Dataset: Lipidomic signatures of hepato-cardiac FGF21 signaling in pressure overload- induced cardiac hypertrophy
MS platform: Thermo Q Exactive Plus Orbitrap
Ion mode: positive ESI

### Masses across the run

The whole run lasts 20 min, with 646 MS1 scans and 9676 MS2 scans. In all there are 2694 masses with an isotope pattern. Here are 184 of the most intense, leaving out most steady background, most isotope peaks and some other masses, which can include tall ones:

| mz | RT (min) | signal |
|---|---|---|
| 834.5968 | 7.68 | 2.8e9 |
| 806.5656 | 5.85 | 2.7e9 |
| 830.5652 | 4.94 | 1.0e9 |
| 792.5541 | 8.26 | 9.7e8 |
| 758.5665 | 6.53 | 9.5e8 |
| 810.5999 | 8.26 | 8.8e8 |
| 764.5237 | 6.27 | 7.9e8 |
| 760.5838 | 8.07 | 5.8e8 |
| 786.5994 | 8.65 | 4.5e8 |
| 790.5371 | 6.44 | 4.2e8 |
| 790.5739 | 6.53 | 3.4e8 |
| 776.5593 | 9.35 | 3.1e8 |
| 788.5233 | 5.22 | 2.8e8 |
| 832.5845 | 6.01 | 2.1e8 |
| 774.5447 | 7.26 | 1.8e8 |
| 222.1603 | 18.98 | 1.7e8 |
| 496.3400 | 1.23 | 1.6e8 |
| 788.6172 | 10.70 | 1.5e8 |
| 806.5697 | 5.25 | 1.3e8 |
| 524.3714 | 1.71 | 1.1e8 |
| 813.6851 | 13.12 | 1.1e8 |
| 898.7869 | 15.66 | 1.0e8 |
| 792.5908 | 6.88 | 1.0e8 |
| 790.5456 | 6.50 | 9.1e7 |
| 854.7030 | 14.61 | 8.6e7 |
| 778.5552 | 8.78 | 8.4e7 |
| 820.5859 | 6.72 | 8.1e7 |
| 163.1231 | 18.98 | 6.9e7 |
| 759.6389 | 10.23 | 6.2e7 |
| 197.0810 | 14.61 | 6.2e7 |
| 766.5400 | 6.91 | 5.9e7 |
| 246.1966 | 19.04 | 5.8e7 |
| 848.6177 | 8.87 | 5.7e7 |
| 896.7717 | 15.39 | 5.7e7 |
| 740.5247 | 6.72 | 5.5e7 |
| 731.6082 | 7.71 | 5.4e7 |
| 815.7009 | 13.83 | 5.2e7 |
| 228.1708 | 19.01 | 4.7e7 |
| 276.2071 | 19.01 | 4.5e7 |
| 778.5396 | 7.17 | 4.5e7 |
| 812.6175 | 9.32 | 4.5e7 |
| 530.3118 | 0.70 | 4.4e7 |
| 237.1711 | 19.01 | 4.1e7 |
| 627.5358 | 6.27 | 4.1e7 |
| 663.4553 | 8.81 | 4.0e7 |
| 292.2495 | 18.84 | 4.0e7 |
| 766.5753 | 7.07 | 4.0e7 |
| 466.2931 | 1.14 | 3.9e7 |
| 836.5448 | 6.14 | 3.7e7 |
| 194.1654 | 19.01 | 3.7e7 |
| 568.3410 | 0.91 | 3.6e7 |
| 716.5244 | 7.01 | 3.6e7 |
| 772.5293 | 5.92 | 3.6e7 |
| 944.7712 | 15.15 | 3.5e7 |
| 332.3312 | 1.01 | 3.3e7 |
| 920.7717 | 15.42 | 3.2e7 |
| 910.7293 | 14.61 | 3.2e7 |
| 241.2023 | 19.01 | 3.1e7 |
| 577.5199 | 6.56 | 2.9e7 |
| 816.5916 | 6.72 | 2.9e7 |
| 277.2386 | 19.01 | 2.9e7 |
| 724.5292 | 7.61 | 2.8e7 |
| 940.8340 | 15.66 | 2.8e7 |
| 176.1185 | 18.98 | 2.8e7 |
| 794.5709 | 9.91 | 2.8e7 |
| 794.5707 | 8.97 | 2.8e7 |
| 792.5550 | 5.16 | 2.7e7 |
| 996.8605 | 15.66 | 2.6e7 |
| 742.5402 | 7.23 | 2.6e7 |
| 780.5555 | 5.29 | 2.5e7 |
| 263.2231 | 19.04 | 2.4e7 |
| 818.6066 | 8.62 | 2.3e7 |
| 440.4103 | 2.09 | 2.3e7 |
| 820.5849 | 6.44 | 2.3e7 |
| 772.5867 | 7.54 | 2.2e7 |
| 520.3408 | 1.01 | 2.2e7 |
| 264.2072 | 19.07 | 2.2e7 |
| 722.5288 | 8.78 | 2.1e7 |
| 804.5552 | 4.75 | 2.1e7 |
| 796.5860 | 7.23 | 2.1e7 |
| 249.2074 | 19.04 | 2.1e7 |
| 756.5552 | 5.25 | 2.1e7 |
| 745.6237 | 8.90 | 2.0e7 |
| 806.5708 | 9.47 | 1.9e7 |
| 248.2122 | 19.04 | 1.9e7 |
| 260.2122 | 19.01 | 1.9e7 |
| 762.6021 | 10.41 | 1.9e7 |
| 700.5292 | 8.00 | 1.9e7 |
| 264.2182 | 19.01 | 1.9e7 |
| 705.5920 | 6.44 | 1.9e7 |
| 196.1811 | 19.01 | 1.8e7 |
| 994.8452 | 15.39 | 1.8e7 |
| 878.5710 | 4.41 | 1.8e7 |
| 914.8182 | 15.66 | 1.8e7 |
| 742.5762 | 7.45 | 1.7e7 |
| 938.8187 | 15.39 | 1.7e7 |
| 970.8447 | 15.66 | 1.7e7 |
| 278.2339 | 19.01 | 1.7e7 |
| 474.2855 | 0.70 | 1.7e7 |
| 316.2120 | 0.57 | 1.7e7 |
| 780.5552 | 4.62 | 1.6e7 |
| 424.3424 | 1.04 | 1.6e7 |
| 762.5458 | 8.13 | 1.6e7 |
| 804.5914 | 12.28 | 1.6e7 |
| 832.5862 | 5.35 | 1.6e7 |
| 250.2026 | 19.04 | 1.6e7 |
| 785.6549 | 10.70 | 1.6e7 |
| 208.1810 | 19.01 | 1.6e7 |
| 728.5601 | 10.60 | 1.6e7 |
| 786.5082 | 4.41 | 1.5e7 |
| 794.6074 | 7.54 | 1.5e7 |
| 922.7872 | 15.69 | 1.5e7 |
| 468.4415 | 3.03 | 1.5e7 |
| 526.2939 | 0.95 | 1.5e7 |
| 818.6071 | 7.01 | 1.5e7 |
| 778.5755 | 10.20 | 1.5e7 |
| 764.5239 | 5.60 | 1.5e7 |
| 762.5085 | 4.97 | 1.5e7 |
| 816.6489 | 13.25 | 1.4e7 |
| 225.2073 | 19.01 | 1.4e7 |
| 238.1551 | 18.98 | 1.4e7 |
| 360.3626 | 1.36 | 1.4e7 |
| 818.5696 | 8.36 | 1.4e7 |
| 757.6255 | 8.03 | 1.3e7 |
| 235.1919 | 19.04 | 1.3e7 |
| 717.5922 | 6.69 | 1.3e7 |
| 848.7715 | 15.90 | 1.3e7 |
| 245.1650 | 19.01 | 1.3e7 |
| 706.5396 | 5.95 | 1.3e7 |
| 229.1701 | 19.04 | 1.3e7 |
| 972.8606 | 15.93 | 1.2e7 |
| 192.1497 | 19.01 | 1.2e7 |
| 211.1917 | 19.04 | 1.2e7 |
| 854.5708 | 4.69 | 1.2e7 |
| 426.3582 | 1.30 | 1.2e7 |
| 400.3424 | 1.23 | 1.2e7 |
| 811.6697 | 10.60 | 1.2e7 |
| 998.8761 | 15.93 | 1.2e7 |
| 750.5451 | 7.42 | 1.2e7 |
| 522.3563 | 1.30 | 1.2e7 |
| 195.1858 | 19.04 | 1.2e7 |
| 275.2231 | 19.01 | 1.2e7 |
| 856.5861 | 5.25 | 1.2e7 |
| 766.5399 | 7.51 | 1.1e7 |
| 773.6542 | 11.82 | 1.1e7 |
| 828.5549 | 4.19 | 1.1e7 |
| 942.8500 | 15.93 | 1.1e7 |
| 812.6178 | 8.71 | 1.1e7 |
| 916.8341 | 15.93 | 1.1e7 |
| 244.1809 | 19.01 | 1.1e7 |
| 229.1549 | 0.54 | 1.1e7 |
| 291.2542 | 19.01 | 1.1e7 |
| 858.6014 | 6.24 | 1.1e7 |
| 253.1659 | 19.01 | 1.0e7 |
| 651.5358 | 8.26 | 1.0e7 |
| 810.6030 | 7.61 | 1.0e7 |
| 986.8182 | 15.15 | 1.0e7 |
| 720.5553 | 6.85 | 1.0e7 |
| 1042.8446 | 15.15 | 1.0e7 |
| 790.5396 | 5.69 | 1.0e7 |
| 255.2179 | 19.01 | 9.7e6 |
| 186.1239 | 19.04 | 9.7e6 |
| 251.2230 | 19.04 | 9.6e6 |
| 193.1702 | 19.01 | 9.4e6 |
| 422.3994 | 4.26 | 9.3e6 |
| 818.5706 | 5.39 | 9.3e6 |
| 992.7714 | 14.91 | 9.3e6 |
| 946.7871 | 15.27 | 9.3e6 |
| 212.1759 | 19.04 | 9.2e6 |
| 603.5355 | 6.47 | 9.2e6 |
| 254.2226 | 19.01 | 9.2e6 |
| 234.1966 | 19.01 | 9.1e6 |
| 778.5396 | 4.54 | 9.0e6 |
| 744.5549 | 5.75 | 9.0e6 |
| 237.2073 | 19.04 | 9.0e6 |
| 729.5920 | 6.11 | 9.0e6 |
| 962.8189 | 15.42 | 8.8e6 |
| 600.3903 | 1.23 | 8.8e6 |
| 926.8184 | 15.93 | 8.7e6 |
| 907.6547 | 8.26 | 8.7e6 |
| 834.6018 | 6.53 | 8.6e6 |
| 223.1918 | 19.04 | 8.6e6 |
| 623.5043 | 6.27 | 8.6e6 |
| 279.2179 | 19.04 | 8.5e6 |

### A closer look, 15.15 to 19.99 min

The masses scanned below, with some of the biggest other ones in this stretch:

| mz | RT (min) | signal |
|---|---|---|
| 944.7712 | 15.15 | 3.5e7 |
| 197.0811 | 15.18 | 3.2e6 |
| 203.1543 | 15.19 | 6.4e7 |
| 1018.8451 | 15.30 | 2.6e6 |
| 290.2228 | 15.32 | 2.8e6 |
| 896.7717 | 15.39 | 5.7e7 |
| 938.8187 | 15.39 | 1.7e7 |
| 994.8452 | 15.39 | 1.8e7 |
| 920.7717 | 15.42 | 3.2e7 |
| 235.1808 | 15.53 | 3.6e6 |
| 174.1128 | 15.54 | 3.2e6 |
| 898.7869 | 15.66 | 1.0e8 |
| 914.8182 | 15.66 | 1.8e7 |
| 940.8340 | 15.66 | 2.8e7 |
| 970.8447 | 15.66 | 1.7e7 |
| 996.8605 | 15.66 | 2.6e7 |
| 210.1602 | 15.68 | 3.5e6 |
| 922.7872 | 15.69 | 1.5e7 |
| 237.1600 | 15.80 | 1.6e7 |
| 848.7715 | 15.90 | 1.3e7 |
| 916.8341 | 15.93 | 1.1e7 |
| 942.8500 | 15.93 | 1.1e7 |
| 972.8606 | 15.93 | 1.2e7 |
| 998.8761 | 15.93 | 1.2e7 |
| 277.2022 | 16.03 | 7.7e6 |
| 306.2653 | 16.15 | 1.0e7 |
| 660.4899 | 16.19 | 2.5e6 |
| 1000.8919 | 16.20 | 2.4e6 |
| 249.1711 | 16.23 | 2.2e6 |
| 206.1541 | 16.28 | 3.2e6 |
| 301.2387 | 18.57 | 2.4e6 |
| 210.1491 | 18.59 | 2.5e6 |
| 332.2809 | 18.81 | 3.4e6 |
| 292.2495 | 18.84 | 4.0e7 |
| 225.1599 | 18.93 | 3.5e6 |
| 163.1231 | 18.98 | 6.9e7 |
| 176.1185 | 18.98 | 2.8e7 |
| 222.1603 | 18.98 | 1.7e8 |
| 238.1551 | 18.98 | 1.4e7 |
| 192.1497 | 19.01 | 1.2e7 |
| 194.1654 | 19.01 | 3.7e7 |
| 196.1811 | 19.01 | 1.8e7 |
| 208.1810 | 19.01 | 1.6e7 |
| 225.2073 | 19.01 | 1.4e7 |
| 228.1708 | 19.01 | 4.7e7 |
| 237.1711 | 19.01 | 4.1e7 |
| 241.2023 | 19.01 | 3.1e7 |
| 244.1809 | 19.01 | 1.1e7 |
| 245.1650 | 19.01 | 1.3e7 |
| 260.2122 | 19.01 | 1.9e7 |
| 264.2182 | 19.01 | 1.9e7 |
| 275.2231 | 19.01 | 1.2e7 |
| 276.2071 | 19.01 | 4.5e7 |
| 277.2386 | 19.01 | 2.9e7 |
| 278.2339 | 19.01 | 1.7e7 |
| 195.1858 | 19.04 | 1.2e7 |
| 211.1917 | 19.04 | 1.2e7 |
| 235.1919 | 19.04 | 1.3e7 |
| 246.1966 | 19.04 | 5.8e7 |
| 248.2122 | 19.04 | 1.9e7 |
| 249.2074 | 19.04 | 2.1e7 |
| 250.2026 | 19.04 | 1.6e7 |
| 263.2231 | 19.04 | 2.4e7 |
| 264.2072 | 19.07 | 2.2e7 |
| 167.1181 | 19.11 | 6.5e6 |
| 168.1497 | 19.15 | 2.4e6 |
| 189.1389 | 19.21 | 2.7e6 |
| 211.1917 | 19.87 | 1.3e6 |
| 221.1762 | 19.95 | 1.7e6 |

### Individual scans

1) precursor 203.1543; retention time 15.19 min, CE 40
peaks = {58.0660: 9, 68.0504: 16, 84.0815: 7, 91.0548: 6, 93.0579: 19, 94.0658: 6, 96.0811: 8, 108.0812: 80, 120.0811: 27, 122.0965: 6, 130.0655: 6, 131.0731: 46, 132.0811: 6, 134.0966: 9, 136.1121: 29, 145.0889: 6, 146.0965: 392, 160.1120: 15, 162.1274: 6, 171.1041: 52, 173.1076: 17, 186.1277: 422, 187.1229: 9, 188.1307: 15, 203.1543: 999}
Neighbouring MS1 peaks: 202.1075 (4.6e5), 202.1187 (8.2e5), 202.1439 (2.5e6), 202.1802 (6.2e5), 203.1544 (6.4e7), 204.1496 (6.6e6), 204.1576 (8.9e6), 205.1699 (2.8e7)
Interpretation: Composition C13H19N2+; not identified further.
Fragment ions: 203.1543: precursor; 146.0965: C10H12N+ (loss of C3H7N); 136.1121: C9H14N+ (loss of C4H5N); 131.0731: C9H9N+•; 108.0812: C7H10N+ (loss of C6H9N)

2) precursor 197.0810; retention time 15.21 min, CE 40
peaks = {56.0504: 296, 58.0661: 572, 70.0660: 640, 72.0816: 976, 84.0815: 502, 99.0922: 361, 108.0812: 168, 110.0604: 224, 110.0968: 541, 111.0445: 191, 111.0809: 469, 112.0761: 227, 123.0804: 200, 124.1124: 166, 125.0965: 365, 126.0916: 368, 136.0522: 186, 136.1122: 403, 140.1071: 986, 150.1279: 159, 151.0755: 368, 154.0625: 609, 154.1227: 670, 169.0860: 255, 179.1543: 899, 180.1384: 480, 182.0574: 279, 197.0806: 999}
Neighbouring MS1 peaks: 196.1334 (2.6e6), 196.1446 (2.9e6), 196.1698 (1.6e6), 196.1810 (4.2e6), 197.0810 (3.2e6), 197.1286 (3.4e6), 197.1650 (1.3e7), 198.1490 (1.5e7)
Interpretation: Mass differences fit CH2O2 to 151.0755, C3H2O3 to 111.0809. Small ions: 111.0809 C7H11O+, 111.0445 C6H7O2+, 58.0661 C3H8N+, 56.0504 C3H6N+. The spectrum may be mixed.

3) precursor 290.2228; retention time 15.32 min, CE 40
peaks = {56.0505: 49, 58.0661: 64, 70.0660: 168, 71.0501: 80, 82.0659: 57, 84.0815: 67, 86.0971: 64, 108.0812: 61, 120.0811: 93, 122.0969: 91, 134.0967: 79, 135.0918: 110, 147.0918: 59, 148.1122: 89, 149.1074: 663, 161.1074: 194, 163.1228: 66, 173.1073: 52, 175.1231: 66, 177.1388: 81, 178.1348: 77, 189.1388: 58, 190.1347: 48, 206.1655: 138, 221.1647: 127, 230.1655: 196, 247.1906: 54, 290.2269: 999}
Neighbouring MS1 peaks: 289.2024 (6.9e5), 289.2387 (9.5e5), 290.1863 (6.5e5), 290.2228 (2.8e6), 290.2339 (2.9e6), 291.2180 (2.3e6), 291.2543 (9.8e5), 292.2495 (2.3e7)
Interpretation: Small ions: 148.1122 C10H14N+, 108.0812 C7H10N+, 86.0971 C5H12N+, 84.0815 C5H10N+, 82.0659 C5H8N+, 71.0501 C4H7O+, 70.0660 C4H8N+, 58.0661 C3H8N+, 56.0505 C3H6N+. Often a marker: 70.0660 (proline immonium); isomers are possible. The spectrum may be mixed.

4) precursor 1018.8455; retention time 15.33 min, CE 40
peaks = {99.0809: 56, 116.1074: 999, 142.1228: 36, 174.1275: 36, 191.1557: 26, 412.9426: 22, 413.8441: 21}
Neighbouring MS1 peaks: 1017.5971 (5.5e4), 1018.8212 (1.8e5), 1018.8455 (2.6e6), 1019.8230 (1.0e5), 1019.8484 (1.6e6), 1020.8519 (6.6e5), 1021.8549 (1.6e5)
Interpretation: Small ions: 116.1074 C6H14NO+, 99.0809 C6H11O+.

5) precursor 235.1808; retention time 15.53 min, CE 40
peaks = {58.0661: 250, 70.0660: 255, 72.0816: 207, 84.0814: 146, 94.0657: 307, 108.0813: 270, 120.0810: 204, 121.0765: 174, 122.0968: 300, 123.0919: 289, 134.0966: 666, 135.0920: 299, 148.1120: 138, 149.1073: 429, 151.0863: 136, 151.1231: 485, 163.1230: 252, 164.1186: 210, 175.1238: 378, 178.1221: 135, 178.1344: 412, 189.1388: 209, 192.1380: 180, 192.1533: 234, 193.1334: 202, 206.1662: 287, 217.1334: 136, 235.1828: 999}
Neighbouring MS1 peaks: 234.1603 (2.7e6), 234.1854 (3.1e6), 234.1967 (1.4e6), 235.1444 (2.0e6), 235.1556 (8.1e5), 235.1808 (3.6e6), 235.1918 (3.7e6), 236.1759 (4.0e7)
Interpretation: Mass differences fit C3H6 to 193.1334, C2H6O to 189.1388. Small ions: 164.1186 C9H14N3+, 123.0919 C7H11N2+, 121.0765 C7H9N2+, 108.0813 C7H10N+, 94.0657 C6H8N+, 84.0814 C5H10N+, 72.0816 C4H10N+, 70.0660 C4H8N+, 58.0661 C3H8N+. Often a marker: 84.0814 (lysine or pipecolate immonium), 70.0660 (proline immonium); isomers are possible. The spectrum may be mixed.

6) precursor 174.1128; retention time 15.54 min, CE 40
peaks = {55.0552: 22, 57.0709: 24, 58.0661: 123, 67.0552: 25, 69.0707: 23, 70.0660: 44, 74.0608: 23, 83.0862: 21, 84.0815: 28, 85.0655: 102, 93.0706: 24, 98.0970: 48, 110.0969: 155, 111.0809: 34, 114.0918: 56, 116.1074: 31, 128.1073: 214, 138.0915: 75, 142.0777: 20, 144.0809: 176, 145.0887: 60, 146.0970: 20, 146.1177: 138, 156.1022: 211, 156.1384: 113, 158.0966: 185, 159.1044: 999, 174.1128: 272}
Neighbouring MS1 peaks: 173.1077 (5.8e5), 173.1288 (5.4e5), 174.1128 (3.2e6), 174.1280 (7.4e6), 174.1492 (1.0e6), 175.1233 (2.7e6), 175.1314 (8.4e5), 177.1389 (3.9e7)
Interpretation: Ion C8H16NO3+, likely [M+H]+ of C8H15NO3; structure open. The spectrum may be mixed.

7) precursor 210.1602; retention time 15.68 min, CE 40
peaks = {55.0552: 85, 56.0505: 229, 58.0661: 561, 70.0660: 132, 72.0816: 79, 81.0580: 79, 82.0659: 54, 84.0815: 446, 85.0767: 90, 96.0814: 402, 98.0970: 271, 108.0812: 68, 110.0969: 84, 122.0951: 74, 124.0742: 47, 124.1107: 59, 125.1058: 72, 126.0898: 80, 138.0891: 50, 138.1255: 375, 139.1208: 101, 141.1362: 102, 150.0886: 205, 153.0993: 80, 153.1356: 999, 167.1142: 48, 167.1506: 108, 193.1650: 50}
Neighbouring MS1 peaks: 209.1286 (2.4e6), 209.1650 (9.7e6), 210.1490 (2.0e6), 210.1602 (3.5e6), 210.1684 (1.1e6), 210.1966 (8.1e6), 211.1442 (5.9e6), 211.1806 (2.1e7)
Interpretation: Composition C11H20N3O+; not identified further. Another ion of the same compound would help confirm this. The spectrum may be mixed.
Fragment ions: 110.0969: C7H12N+; 108.0812: C7H10N+; 98.0970: C6H12N+; 96.0814: C6H10N+; 85.0767: C4H9N2+; 84.0815: C5H10N+; 82.0659: C5H8N+; 72.0816: C4H10N+; 70.0660: C4H8N+; 58.0661: C3H8N+; 56.0505: C3H6N+; 55.0552: C4H7+

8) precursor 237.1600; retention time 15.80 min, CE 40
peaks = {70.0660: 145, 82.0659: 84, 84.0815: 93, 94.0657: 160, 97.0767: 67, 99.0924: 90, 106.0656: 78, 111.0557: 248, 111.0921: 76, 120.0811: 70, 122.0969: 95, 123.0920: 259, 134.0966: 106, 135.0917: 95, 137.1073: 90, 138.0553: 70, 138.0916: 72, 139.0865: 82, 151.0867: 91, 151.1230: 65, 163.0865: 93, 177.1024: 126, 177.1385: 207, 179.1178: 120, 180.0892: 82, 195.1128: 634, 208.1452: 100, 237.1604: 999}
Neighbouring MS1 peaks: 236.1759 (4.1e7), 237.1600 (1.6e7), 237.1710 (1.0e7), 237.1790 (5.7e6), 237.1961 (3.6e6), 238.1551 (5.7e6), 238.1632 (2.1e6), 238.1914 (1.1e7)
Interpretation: Composition C13H21N2O2+; not identified further. Another ion of the same compound would help confirm this. The spectrum may be mixed.
Fragment ions: 237.1604: precursor; 177.1024: C10H13N2O+ (loss of C3H8O); 163.0865: C9H11N2O+ (loss of C4H10O); 151.1230: C9H15N2+ (loss of C4H6O2); 151.0867: C8H11N2O+ (loss of C5H10O); 139.0865: C7H11N2O+ (loss of C6H10O); 138.0916: C8H12NO+ (loss of C5H9NO); 138.0553: C7H8NO2+ (loss of C6H13N); 137.1073: C8H13N2+; 123.0920: C7H11N2+; 111.0921: C6H11N2+; 111.0557: C5H7N2O+; 106.0656: C7H8N+; 99.0924: C5H11N2+; 97.0767: C5H9N2+; 94.0657: C6H8N+; 84.0815: C5H10N+; 82.0659: C5H8N+; 70.0660: C4H8N+

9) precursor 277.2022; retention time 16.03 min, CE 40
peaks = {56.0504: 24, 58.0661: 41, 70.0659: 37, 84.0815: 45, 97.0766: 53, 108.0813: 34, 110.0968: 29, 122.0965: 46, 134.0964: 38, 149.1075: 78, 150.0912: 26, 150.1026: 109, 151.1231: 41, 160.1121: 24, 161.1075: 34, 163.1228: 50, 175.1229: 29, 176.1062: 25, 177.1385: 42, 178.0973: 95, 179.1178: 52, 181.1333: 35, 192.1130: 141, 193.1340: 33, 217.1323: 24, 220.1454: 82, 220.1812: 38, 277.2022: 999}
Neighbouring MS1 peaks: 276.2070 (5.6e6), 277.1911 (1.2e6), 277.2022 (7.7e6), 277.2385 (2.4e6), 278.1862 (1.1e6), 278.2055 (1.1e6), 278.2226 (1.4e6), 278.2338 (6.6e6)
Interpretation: Small ions: 110.0968 C7H12N+, 108.0813 C7H10N+, 97.0766 C5H9N2+, 84.0815 C5H10N+, 70.0659 C4H8N+, 58.0661 C3H8N+, 56.0504 C3H6N+. Often a marker: 84.0815 (lysine or pipecolate immonium), 70.0659 (proline immonium); isomers are possible.

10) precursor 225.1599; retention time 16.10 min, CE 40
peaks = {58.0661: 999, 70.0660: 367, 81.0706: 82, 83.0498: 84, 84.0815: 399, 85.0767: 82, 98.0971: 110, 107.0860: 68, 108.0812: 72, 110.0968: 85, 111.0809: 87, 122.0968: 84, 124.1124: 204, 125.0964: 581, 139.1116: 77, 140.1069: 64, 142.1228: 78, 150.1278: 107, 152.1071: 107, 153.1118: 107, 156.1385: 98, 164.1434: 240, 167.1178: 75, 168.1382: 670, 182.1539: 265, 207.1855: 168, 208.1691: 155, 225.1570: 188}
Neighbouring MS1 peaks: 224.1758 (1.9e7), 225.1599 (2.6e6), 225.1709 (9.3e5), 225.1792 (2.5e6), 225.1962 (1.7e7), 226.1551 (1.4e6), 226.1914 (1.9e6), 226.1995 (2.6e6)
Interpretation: Best ion formula, uncertain: C12H21N2O2+. Another ion of the same compound would help confirm this. The spectrum may be mixed.
Fragment ions: 164.1434: C11H18N+ (loss of CH3NO2); 156.1385: C9H18NO+ (loss of C3H3NO); 152.1071: C9H14NO+ (loss of C3H7NO); 150.1278: C10H16N+ (loss of C2H5NO2); 142.1228: C8H16NO+ (loss of C4H5NO); 140.1069: C8H14NO+ (loss of C4H7NO); 139.1116: C9H15O+ (loss of C3H6N2O); 125.0964: C8H13O+; 124.1124: C8H14N+; 111.0809: C7H11O+; 110.0968: C7H12N+; 108.0812: C7H10N+; 107.0860: C8H11+; 98.0971: C6H12N+; 85.0767: C4H9N2+; 84.0815: C5H10N+; 83.0498: C5H7O+; 81.0706: C6H9+; 70.0660: C4H8N+; 58.0661: C3H8N+

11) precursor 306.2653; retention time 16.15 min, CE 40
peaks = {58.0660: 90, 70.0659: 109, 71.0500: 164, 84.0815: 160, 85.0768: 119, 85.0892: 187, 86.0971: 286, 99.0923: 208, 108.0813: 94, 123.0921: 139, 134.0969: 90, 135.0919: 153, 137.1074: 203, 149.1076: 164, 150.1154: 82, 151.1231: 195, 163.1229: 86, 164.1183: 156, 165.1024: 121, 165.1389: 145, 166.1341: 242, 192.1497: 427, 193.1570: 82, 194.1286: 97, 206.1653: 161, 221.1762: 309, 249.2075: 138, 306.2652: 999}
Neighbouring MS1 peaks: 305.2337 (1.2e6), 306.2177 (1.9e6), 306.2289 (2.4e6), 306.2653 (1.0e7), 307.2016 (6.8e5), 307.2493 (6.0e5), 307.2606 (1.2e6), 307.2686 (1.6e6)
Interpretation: Small ions: 166.1341 C9H16N3+, 165.1389 C10H17N2+, 149.1076 C9H13N2+, 123.0921 C7H11N2+, 99.0923 C5H11N2+, 86.0971 C5H12N+, 85.0768 C4H9N2+, 84.0815 C5H10N+, 71.0500 C4H7O+, 70.0659 C4H8N+, 58.0660 C3H8N+. Often a marker: 86.0971 (leucine or isoleucine immonium), 84.0815 (lysine or pipecolate immonium), 70.0659 (proline immonium); isomers are possible.

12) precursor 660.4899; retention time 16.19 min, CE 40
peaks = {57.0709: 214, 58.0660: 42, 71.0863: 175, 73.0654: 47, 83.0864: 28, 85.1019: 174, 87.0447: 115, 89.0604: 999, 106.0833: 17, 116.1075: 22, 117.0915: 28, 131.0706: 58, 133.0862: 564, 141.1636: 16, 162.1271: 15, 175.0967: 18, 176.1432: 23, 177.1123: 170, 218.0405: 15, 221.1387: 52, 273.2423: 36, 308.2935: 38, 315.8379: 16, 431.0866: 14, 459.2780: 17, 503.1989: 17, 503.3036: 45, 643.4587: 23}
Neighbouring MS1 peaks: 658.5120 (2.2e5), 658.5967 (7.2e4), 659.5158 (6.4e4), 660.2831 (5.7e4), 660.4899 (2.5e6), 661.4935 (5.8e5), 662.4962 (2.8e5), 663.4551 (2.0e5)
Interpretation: Tentatively CCCCCCCCCCOCCOCCOCCOCCOCCOCCOCCOCCOCCOCCOCCO or a related isomer (C32H66O12, [M+NH4]+). Likely class: Organooxygen compounds.
Fragment ions: 221.1387: C10H21O5+; 177.1123: C8H17O4+; 133.0862: C6H13O3+; 131.0706: C6H11O3+; 89.0604: C4H9O2+; 87.0447: C4H7O2+; 85.1019: C6H13+; 73.0654: C4H9O+; 71.0863: C5H11+; 57.0709: C4H9+

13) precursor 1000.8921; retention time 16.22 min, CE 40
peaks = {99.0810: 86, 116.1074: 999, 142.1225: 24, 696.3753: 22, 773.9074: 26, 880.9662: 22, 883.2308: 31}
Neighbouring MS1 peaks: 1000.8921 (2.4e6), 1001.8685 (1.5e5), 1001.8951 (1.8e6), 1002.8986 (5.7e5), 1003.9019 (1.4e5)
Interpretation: Small ions: 116.1074 C6H14NO+, 99.0810 C6H11O+.

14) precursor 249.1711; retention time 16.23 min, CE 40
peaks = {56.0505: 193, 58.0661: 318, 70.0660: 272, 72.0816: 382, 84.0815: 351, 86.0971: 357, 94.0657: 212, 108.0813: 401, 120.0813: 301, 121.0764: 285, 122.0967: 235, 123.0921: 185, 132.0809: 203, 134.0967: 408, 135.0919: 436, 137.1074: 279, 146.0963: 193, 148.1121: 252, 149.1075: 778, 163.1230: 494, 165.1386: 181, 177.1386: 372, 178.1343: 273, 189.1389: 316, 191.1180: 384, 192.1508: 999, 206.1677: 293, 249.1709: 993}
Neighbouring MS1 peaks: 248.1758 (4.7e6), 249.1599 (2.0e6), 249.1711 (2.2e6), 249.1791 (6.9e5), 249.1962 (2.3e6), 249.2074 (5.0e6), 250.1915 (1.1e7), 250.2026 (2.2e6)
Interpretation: Small ions: 149.1075 C9H13N2+, 137.1074 C8H13N2+, 132.0809 C9H10N+, 123.0921 C7H11N2+, 121.0764 C7H9N2+, 108.0813 C7H10N+, 94.0657 C6H8N+, 86.0971 C5H12N+, 84.0815 C5H10N+, 72.0816 C4H10N+, 70.0660 C4H8N+, 58.0661 C3H8N+. Often a marker: 86.0971 (leucine or isoleucine immonium), 84.0815 (lysine or pipecolate immonium), 70.0660 (proline immonium); isomers are possible. The spectrum may be mixed.

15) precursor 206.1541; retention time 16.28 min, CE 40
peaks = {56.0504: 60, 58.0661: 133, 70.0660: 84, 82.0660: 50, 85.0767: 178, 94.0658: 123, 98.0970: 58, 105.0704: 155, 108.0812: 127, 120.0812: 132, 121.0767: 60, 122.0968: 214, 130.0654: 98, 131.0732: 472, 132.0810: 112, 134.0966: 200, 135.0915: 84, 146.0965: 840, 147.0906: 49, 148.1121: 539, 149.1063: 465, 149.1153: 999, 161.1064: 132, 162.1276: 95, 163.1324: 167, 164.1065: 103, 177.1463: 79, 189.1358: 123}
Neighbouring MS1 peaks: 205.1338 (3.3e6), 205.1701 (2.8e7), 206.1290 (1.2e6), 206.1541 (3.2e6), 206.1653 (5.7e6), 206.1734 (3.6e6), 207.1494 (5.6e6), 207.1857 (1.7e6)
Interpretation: Ion C13H20NO+, likely [M+H]+ of C13H19NO; structure open. The spectrum may be mixed.
Chance of each structure for C13H19NO [M+H]+: 41% CC(=O)CC(C)NCCc1ccccc1; 59% none of these
Fragment ions: 148.1121: C10H14N+ (loss of C3H6O); 146.0965: C10H12N+ (loss of C3H8O); 132.0810: C9H10N+ (loss of C4H10O); 131.0732: C9H9N+•; 108.0812: C7H10N+ (loss of C6H10O); 105.0704: C8H9+; 98.0970: C6H12N+; 94.0658: C6H8N+; 82.0660: C5H8N+; 70.0660: C4H8N+; 58.0661: C3H8N+; 56.0504: C3H6N+

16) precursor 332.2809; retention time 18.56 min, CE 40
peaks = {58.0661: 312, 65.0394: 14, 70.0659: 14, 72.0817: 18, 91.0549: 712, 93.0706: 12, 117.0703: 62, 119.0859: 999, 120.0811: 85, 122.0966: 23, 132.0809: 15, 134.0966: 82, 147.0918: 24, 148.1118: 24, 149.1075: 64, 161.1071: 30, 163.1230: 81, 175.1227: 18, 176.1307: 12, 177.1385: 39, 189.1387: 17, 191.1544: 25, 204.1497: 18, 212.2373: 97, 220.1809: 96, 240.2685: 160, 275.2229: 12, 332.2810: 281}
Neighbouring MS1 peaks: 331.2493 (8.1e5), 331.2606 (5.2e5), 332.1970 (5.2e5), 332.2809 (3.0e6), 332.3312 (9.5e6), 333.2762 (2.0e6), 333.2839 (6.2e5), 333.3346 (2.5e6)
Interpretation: Best ion formula, uncertain: C18H38NO4+. The call may need more than this one scan. The spectrum may be mixed.
Chance of each structure for C18H37NO4 [M+H]+: 10% OCC(O)CCCCCCCCCCC1CCC(O)C(CO)N1; 90% none of these
Fragment ions: 332.2810: precursor; 119.0859: C9H11+; 117.0703: C9H9+; 91.0549: C7H7+; 58.0661: C3H8N+

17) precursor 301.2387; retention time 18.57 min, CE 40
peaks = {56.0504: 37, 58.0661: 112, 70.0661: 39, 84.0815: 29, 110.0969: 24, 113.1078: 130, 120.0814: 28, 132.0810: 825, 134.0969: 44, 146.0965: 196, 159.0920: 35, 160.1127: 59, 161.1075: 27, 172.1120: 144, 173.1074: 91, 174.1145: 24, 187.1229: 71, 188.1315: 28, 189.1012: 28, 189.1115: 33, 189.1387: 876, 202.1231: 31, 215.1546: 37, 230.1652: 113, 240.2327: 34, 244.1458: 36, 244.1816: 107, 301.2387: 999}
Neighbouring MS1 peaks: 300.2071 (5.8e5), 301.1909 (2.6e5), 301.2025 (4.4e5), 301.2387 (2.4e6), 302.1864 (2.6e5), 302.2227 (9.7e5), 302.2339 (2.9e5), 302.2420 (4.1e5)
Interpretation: Small ions: 160.1127 C11H14N+, 132.0810 C9H10N+, 113.1078 C6H13N2+, 58.0661 C3H8N+.

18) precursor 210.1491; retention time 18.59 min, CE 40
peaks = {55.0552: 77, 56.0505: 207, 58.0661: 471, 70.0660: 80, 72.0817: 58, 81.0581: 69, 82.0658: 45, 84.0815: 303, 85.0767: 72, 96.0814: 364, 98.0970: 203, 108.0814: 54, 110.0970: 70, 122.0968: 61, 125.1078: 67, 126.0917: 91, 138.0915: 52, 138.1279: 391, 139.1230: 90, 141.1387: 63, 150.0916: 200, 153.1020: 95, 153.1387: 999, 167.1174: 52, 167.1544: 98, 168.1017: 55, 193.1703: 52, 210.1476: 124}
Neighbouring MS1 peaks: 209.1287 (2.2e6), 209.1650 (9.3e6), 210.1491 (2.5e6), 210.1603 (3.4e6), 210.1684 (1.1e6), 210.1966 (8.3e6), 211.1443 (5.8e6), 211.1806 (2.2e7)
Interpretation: Best ion formula, uncertain: C12H20NO2+. The call may need more than this one scan. The spectrum may be mixed.
Fragment ions: 210.1476: precursor; 150.0916: C9H12NO+ (loss of C3H8O); 138.1279: C9H16N+ (loss of C3H4O2); 138.0915: C8H12NO+ (loss of C4H8O); 126.0917: C7H12NO+ (loss of C5H8O); 110.0970: C7H12N+; 108.0814: C7H10N+; 98.0970: C6H12N+; 96.0814: C6H10N+; 84.0815: C5H10N+; 82.0658: C5H8N+; 72.0817: C4H10N+; 70.0660: C4H8N+; 58.0661: C3H8N+; 56.0505: C3H6N+; 55.0552: C4H7+

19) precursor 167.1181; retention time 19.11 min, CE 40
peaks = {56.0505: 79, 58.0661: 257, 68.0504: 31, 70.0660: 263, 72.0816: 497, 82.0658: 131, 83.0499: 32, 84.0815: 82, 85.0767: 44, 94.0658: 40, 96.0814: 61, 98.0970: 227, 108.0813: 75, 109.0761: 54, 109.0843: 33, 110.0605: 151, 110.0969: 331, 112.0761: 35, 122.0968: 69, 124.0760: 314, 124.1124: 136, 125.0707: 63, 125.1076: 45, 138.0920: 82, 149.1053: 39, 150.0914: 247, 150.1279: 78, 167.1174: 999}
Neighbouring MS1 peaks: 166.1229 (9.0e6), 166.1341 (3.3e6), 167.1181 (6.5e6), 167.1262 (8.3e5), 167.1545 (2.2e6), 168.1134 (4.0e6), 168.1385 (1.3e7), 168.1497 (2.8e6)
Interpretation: Composition C9H15N2O+; not identified further.
Fragment ions: 167.1174: precursor; 150.0914: C9H12NO+ (loss of NH3); 138.0920: C8H12NO+ (loss of CH3N); 125.1076: C7H13N2+ (loss of C2H2O); 125.0707: C6H9N2O+ (loss of C3H6); 124.1124: C8H14N+ (loss of HNCO); 124.0760: C7H10NO+ (loss of C2H5N); 112.0761: C6H10NO+ (loss of C3H5N); 110.0969: C7H12N+ (loss of C2H3NO); 110.0605: C6H8NO+ (loss of C3H7N); 109.0761: C6H9N2+ (loss of C3H6O); 108.0813: C7H10N+ (loss of C2H5NO); 98.0970: C6H12N+ (loss of C3H3NO); 96.0814: C6H10N+ (loss of C3H5NO); 94.0658: C6H8N+ (loss of C3H7NO); 85.0767: C4H9N2+ (loss of C5H6O); 84.0815: C5H10N+ (loss of C4H5NO); 83.0499: C5H7O+ (loss of C4H8N2); 82.0658: C5H8N+ (loss of C4H7NO); 72.0816: C4H10N+ (loss of C5H5NO); 70.0660: C4H8N+ (loss of C5H7NO); 68.0504: C4H6N+ (loss of C5H9NO); 58.0661: C3H8N+; 56.0505: C3H6N+

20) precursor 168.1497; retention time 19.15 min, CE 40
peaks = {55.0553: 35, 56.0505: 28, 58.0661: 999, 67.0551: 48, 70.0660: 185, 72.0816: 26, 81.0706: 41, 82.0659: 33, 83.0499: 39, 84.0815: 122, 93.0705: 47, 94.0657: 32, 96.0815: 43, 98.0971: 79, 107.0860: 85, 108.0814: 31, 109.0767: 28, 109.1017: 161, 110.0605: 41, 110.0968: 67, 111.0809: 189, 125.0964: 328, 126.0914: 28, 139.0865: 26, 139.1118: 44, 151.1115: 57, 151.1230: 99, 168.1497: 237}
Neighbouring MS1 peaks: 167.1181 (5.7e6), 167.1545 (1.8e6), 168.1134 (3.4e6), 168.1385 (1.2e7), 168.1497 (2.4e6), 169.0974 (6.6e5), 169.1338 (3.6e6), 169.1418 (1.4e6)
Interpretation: Composition C9H18N3+; not identified further.
Fragment ions: 168.1497: precursor; 151.1230: C9H15N2+ (loss of NH3); 110.0968: C7H12N+ (loss of C2H6N2); 109.1017: C8H13+ (loss of CH5N3); 107.0860: C8H11+ (loss of CH7N3); 98.0971: C6H12N+ (loss of C3H6N2); 96.0815: C6H10N+ (loss of C3H8N2); 93.0705: C7H9+ (loss of C2H9N3); 84.0815: C5H10N+ (loss of C4H8N2); 81.0706: C6H9+ (loss of C3H9N3); 70.0660: C4H8N+ (loss of C5H10N2); 67.0551: C5H7+; 58.0661: C3H8N+

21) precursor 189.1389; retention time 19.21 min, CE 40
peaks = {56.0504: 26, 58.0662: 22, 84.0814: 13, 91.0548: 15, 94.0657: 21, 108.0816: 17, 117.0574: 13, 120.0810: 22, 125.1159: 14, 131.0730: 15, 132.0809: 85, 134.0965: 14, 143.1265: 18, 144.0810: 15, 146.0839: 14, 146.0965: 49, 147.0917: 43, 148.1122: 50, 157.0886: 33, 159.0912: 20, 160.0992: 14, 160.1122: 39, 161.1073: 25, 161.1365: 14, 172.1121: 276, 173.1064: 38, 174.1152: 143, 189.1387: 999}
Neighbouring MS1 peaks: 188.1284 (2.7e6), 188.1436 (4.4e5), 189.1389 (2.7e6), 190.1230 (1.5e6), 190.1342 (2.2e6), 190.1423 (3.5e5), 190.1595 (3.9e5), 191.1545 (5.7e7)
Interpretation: Composition C12H17N2+; not identified further.
Fragment ions: 189.1387: precursor; 174.1152: C11H14N2+•; 172.1121: C12H14N+ (loss of NH3); 161.1073: C10H13N2+ (loss of C2H4); 160.1122: C11H14N+ (loss of CH3N); 157.0886: C11H11N+•; 148.1122: C10H14N+ (loss of C2H3N); 147.0917: C9H11N2+ (loss of C3H6); 146.0965: C10H12N+ (loss of C2H5N); 144.0810: C10H10N+ (loss of C2H7N); 132.0809: C9H10N+ (loss of C3H7N); 108.0816: C7H10N+ (loss of C5H7N); 94.0657: C6H8N+ (loss of C6H9N); 91.0548: C7H7+ (loss of C5H10N2); 84.0814: C5H10N+; 58.0662: C3H8N+; 56.0504: C3H6N+

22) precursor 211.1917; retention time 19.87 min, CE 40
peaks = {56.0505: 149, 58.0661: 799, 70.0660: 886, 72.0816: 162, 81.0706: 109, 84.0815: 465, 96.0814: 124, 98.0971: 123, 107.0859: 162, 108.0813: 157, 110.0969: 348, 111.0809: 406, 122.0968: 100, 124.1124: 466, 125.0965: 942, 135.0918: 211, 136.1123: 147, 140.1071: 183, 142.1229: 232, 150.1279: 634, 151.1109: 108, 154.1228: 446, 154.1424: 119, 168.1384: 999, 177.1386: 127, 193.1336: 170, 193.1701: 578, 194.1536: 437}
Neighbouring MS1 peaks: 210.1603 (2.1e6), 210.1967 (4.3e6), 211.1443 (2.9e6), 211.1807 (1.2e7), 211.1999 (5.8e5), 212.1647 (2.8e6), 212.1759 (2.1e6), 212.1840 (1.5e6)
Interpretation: Composition C11H23N4+; not identified further. Another ion of the same compound would help confirm this.
Fragment ions: 151.1109: C8H13N3+•; 150.1279: C10H16N+ (loss of CH7N3); 136.1123: C9H14N+ (loss of C2H9N3); 124.1124: C8H14N+ (loss of C3H9N3); 110.0969: C7H12N+; 108.0813: C7H10N+; 107.0859: C8H11+; 98.0971: C6H12N+; 96.0814: C6H10N+; 84.0815: C5H10N+; 81.0706: C6H9+; 72.0816: C4H10N+; 70.0660: C4H8N+; 58.0661: C3H8N+; 56.0505: C3H6N+

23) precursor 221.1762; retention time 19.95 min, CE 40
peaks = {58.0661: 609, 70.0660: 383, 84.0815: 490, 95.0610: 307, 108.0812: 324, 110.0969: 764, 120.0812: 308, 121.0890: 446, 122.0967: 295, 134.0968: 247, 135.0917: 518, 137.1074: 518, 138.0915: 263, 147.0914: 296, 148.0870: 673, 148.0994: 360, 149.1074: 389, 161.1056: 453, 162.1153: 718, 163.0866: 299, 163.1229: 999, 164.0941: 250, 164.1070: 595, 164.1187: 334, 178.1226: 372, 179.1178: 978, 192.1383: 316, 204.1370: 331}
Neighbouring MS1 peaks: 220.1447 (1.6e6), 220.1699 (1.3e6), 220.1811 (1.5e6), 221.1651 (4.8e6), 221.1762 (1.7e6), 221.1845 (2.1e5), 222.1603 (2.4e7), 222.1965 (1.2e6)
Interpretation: Composition C12H21N4+; not identified further. Another ion of the same compound would help confirm this.
Fragment ions: 192.1383: C10H16N4+•; 178.1226: C9H14N4+•; 164.1187: C9H14N3+ (loss of C3H7N); 164.1070: C8H12N4+•; 163.1229: C10H15N2+ (loss of C2H6N2); 162.1153: C10H14N2+•; 149.1074: C9H13N2+ (loss of C3H8N2); 148.0994: C9H12N2+•; 148.0870: C8H10N3+ (loss of C4H11N); 138.0915: C6H10N4+•; 137.1074: C8H13N2+ (loss of C4H8N2); 121.0890: C8H11N+•; 110.0969: C7H12N+; 108.0812: C7H10N+; 95.0610: C5H7N2+; 84.0815: C5H10N+; 70.0660: C4H8N+; 58.0661: C3H8N+

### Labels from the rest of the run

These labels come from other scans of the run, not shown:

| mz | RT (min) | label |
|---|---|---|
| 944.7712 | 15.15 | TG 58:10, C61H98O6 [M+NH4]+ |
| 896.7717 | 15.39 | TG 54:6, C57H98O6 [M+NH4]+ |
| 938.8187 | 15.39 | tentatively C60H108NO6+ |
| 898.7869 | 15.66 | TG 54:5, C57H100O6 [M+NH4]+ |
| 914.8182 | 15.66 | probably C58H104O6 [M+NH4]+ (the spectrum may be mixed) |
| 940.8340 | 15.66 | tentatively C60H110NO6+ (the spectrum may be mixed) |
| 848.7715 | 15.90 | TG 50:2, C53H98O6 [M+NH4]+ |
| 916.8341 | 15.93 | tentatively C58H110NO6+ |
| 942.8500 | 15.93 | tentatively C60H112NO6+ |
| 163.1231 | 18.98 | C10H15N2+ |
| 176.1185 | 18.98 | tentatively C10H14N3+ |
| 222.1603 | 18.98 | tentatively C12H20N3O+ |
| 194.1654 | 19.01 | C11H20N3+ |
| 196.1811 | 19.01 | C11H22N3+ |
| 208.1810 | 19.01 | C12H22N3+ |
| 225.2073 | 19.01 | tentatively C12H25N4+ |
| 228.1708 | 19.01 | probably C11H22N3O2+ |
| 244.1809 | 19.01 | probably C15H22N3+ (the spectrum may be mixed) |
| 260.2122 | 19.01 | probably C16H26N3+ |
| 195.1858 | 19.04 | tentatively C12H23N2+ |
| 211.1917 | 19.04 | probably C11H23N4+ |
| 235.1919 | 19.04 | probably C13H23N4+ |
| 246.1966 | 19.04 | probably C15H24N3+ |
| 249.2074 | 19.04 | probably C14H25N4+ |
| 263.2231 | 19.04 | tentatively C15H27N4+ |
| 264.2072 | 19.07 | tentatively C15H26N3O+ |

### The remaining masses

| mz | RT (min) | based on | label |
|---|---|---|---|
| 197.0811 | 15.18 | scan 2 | unassigned |
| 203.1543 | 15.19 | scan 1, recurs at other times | C13H19N2+ (perhaps background, or a peak's tail) |
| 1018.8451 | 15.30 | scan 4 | unassigned |
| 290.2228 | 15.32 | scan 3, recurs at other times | unassigned (perhaps background, or a peak's tail) |
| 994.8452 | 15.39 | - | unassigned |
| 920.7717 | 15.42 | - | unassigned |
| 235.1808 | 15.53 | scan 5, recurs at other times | unassigned (perhaps background, or a peak's tail) |
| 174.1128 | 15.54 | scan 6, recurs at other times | probably C8H15NO3 [M+H]+ (the spectrum may be mixed) (perhaps background, or a peak's tail) |
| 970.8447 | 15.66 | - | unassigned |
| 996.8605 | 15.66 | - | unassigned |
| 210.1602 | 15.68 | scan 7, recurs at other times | probably C11H20N3O+ (the spectrum may be mixed) (perhaps background, or a peak's tail) |
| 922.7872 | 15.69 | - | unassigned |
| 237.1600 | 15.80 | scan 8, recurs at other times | probably C13H21N2O2+ (the spectrum may be mixed) (perhaps background, or a peak's tail) |
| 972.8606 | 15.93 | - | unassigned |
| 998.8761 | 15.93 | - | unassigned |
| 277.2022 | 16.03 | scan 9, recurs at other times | unassigned (perhaps background, or a peak's tail) |
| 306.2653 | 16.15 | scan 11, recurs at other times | unassigned (perhaps background, or a peak's tail) |
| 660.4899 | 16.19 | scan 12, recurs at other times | tentatively CCCCCCCCCCOCCOCCOCCOCCOCCOCCOCCOCCOCCOCCOCCO or an isomer, C32H66O12 [M+NH4]+, usually a lab contaminant (perhaps background, or a peak's tail) |
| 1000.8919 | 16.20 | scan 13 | unassigned |
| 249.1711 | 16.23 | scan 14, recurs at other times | unassigned (perhaps background, or a peak's tail) |
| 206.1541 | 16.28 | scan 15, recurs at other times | probably C13H19NO [M+H]+ (the spectrum may be mixed) (perhaps background, or a peak's tail) |
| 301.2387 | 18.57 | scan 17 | unassigned |
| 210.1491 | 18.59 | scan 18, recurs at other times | tentatively C12H20NO2+ (the spectrum may be mixed) (perhaps background, or a peak's tail) |
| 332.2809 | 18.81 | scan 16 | tentatively C18H38NO4+ (the spectrum may be mixed) |
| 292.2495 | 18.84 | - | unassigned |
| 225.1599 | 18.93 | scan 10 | tentatively C12H21N2O2+ (the spectrum may be mixed) |
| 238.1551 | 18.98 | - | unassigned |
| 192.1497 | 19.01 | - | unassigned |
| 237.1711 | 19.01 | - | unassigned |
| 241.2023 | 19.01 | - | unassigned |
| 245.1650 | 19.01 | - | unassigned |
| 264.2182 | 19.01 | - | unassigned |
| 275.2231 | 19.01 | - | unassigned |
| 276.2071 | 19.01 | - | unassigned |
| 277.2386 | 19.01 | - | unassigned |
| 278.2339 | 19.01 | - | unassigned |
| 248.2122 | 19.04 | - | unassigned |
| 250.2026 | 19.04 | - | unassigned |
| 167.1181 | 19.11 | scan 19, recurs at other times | C9H15N2O+ (perhaps background, or a peak's tail) |
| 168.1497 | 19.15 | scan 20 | C9H18N3+ |
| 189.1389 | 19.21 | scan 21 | C12H17N2+ |
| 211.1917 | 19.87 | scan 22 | probably C11H23N4+ |
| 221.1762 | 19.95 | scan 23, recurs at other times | probably C12H21N4+ (perhaps background, or a peak's tail) |